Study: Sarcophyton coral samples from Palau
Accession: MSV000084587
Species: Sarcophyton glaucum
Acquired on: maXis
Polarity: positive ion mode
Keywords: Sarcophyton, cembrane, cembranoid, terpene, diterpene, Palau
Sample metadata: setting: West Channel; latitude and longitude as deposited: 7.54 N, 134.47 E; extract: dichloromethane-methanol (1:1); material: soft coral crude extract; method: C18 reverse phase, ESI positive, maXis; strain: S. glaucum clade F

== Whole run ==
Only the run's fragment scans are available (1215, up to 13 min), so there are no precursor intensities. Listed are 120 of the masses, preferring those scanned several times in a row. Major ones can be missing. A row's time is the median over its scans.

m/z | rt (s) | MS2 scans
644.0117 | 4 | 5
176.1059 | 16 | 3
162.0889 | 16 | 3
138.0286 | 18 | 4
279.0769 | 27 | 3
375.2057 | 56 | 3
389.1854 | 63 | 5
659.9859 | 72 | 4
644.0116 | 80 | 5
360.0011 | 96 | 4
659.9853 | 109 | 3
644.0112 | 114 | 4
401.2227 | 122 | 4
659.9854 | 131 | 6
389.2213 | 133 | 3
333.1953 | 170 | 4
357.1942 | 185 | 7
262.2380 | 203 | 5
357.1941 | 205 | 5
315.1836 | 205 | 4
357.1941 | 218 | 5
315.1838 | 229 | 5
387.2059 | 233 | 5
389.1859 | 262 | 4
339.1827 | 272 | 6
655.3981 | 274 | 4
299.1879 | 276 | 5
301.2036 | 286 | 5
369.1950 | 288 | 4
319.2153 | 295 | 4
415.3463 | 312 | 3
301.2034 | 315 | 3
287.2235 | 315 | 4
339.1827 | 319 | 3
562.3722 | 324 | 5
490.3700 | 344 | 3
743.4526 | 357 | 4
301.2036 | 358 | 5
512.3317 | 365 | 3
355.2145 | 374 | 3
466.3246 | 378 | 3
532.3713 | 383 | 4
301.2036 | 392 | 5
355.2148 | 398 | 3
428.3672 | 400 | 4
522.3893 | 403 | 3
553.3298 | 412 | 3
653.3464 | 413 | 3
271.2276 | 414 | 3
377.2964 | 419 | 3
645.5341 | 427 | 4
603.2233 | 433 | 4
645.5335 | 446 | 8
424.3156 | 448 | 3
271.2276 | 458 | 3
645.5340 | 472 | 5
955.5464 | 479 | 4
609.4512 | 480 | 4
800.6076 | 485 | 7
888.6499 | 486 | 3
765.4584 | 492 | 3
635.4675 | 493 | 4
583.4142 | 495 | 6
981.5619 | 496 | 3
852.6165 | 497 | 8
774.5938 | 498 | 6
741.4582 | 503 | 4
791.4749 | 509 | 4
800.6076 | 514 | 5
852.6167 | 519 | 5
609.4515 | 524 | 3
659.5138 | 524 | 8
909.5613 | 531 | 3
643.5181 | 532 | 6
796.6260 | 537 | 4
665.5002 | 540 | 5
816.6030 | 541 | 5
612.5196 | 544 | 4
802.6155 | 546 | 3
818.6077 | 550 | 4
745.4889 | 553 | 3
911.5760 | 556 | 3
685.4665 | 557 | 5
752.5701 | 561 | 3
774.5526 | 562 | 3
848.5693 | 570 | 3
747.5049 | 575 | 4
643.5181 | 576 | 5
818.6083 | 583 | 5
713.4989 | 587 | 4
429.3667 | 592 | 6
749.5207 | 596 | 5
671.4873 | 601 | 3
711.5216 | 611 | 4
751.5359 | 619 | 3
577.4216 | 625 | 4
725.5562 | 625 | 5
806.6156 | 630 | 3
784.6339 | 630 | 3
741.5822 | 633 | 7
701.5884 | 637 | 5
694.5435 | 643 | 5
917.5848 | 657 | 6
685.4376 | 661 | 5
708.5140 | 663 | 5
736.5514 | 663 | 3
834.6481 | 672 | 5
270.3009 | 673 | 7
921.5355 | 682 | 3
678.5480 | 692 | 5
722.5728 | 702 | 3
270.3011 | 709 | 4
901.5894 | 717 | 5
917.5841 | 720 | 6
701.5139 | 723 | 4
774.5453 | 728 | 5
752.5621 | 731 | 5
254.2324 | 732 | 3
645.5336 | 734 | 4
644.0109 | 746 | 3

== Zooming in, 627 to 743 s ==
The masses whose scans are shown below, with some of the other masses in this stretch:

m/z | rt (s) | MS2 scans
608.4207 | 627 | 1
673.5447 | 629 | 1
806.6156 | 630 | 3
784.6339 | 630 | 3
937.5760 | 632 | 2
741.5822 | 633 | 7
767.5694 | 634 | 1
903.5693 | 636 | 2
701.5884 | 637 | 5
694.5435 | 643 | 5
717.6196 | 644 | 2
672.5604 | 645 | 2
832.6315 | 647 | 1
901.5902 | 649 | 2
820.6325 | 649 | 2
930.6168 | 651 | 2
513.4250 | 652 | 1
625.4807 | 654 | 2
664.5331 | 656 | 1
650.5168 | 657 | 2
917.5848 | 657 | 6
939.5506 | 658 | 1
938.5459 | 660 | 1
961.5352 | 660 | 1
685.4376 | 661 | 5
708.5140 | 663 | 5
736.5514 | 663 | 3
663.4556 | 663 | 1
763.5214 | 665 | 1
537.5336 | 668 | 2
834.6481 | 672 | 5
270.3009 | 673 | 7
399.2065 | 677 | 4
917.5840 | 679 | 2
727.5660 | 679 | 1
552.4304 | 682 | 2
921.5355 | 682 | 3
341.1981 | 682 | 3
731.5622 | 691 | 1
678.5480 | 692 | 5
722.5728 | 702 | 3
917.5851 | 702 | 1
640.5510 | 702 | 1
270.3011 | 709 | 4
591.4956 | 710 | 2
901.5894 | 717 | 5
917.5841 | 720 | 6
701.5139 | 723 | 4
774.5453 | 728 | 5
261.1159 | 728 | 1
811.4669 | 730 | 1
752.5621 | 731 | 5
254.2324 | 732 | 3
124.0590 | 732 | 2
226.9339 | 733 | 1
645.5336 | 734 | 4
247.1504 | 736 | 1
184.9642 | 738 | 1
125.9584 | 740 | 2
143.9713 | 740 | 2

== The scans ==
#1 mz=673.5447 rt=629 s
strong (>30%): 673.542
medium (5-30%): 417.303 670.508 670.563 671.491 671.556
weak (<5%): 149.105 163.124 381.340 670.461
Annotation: Formula: undetermined. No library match.

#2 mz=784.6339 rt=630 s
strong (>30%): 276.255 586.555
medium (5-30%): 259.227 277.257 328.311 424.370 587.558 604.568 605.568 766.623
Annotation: Losses from the precursor: H2O to 766.623, C6H12O6 to 604.568. Formula: undetermined. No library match.

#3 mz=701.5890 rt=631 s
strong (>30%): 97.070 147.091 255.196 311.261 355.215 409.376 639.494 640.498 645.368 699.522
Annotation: By mass alone: 147.091 C9H11N2+. Formula: undetermined. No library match.

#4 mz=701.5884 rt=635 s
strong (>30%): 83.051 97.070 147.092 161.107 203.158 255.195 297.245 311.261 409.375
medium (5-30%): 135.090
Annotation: By mass alone: 161.107 C10H13N2+, 147.092 C9H11N2+. Formula: undetermined. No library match.

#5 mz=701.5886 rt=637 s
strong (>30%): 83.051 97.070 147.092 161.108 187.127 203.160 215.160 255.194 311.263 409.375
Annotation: By mass alone: 147.092 C9H11N2+. Formula: undetermined. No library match.

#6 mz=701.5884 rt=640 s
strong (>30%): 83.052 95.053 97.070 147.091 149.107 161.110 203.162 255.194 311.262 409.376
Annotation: By mass alone: 149.107 C9H13N2+. Formula: undetermined. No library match.

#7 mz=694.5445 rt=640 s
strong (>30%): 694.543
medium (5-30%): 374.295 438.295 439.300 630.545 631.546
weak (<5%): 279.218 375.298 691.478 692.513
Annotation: Reads as inorganic or metal-containing ion. This scan alone may not settle the call.

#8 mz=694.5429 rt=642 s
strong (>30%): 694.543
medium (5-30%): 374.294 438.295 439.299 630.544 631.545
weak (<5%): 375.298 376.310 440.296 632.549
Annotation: Reads as inorganic or metal-containing ion. This scan alone may not settle the call.

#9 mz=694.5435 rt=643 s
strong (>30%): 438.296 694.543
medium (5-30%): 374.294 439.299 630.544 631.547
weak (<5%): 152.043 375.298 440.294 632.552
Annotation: Reads as inorganic or metal-containing ion. This scan alone may not settle the call.

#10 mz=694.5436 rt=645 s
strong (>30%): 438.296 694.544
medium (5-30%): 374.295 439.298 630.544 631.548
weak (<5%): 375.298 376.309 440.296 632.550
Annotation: Reads as inorganic or metal-containing ion. This scan alone may not settle the call.

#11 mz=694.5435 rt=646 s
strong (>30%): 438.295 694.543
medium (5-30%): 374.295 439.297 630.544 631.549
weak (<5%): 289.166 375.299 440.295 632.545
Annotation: Reads as inorganic or metal-containing ion. This scan alone may not settle the call.

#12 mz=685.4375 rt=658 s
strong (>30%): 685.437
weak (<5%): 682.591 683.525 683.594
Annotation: Composition C42H63NaO4P+; not identified further. Another ion of the same compound would help confirm this.

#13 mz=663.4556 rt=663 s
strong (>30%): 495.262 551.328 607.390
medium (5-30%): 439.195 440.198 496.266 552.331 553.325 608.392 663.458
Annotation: Composition C42H64O4P+; not identified further. This scan alone may not settle the call.

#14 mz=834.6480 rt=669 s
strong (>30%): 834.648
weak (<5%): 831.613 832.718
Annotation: Tentative composition C47H89NNaO9+. Another ion of the same compound would help confirm this.

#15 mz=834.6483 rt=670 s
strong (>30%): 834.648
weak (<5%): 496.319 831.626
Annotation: Tentative composition C47H89NNaO9+. Another ion of the same compound would help confirm this.

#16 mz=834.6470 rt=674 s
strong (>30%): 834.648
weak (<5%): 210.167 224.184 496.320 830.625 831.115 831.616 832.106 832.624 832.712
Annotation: Tentative composition C47H89NNaO9+. Another ion of the same compound would help confirm this.

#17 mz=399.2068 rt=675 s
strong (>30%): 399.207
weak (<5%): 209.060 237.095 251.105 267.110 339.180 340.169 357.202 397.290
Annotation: Tentative composition C21H29FN2NaO3+. This scan alone may not settle the call.
Fragment ions:
399.207: C21H29FN2NaO3+ (precursor)
340.169: C19H24FNNaO2+ (C2H5NO lost)
339.180: C19H26NNaO3+•
267.110: C14H16N2NaO2+
Chance of each structure for C21H29FN2O3 [M+Na]+:
5F-MDMB-PICA, COC(=O)C(NC(=O)c1cn(CCCCCF)c2ccccc12)C(C)(C)C (0.28)
not listed (0.72)

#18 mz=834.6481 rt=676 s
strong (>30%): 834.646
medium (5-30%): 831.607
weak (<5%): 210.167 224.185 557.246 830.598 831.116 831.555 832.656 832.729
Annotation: Tentative composition C47H89NNaO9+. Another ion of the same compound would help confirm this.

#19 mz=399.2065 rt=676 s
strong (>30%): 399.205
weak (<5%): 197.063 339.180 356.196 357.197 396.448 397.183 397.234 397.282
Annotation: Tentative composition C21H29FN2NaO3+. This scan alone may not settle the call.

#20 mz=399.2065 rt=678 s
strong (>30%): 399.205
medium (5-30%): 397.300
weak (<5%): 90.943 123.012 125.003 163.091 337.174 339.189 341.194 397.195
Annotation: Tentative composition C21H29FN2NaO3+. This scan alone may not settle the call.

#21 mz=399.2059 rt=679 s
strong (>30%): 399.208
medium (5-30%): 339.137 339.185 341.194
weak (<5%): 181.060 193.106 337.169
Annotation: Tentative composition C21H29FN2NaO3+. This scan alone may not settle the call.
Fragment ions:
399.208: C21H29FN2NaO3+ (precursor)
339.185: C19H25FN2NaO+ (C2H4O2 lost)
339.137: C19H21FNaO3+ (C2H8N2 lost)
337.169: C19H23FN2NaO+ (C2H6O2 lost)
181.060: C8H9N2O3+
Chance of each structure for C21H29FN2O3 [M+Na]+:
5F-MDMB-PICA, COC(=O)C(NC(=O)c1cn(CCCCCF)c2ccccc12)C(C)(C)C (0.33)
not listed (0.67)

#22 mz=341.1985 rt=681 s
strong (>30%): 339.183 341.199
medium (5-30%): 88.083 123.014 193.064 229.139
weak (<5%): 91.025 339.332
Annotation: Candidate ion formulas, none certain: C19H25N4O2+ 0.11. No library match.

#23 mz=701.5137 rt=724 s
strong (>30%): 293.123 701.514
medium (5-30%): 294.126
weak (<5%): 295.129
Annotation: Candidate ion formulas, none certain: C39H74O8P+ 0.51; C38H73N2O7S+ 0.12. If right, neutral C39H73O8P, [M+H]+. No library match.

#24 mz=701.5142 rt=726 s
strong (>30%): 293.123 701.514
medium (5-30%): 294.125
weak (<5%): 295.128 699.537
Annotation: Best formula C37H67F3N6OS as [M+H]+; not identified further.

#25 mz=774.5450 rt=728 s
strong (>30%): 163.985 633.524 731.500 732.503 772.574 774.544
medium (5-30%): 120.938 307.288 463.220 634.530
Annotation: Tentative composition C43H78NNaO7P+. Another ion of the same compound would help confirm this.
Fragment ions:
774.544: C43H78NNaO7P+ (precursor)
731.500: C41H73NaO7P+ (C2H5N lost)
634.530: C37H74NNaO3P+

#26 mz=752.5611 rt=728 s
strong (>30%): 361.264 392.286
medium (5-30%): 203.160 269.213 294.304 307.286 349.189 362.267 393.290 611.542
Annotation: A weak lead: PE O-38:5, C43H78NO7P, [M+H]+. This scan alone may not settle the call.
Fragment ions:
611.542: C41H71O3+

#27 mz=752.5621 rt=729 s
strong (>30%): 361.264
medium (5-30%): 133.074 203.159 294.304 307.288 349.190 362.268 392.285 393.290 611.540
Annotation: A weak lead: PE O-38:5, C43H78NO7P, [M+H]+. This scan alone may not settle the call.
Fragment ions:
611.540: C41H71O3+

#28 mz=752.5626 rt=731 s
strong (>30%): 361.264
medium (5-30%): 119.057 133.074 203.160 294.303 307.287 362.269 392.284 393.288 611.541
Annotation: A weak lead: PE O-38:5, C43H78NO7P, [M+H]+. This scan alone may not settle the call.
Fragment ions:
611.541: C41H71O3+

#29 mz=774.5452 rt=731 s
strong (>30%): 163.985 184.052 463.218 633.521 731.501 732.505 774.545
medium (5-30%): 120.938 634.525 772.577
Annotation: Comes out with scan 26, and the two masses fit one molecule, C43H78NO7P, as [M+H]+ there and [M+Na]+ here. That would make the ion C43H78NNaO7P+.
Fragment ions:
774.545: C43H78NNaO7P+ (precursor)
732.505: C41H74NaO7P+•
633.521: C41H70NaO3+

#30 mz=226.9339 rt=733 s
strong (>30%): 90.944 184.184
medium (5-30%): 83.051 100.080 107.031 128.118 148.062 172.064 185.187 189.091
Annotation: Reads as inorganic or metal-containing ion. This scan alone may not settle the call.

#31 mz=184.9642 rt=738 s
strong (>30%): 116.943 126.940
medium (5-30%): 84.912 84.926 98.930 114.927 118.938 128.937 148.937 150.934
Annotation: Reads as inorganic or metal-containing ion.

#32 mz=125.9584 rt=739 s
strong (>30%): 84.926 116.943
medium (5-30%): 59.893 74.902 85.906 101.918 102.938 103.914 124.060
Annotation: Reads as inorganic or metal-containing ion.

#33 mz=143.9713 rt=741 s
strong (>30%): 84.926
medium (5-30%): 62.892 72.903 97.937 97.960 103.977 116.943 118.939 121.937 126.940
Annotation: Reads as inorganic or metal-containing ion.

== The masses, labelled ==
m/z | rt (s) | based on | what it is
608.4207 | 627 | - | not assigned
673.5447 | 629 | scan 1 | not assigned
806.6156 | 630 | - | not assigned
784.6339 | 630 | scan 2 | not assigned
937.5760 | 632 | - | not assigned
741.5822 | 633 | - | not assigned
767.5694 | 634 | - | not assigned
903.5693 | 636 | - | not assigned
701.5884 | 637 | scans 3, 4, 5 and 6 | not assigned
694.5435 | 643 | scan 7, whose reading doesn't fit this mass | not assigned
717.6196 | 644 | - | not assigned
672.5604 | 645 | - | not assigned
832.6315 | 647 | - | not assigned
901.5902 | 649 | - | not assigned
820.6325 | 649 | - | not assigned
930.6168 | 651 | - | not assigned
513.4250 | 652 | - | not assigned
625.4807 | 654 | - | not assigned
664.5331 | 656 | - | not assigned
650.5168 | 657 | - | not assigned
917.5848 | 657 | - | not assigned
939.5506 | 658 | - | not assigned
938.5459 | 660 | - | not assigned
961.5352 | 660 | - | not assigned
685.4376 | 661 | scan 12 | probably C42H63NaO4P+
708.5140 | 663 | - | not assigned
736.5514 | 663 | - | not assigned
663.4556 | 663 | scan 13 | probably C42H64O4P+
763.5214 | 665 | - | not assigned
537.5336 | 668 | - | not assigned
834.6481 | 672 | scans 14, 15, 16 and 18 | tentatively C47H89NNaO9+
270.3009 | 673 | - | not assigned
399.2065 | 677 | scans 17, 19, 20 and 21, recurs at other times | tentatively C21H29FN2NaO3+ (perhaps background, or a peak's tail)
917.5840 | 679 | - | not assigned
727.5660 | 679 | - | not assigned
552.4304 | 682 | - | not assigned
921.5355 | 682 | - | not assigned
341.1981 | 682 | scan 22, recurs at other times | not assigned (perhaps background, or a peak's tail)
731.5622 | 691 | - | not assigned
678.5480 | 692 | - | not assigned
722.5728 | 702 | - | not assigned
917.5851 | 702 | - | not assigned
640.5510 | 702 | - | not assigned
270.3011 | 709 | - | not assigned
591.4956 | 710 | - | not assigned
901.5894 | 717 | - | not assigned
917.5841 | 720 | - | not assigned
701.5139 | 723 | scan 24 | probably C37H67F3N6OS [M+H]+
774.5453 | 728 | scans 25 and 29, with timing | probably [M+Na]+ of the molecule that gives 752.5621 (tentatively PE O-38:5)
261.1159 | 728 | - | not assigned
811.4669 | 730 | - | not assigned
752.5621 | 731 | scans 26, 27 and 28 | tentatively PE O-38:5, C43H78NO7P [M+H]+
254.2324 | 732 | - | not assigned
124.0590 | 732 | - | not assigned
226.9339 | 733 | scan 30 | probably an inorganic or metal-containing ion
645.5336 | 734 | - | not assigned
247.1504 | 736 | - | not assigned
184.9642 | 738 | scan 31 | probably an inorganic or metal-containing ion
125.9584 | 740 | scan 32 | probably an inorganic or metal-containing ion
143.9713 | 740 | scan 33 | probably an inorganic or metal-containing ion

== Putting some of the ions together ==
- At 731 s, 2 masses probably come from one molecule, tentatively PE O-38:5 (C43H78NO7P): 752.5621 [M+H]+ and 774.5453 [M+Na]+.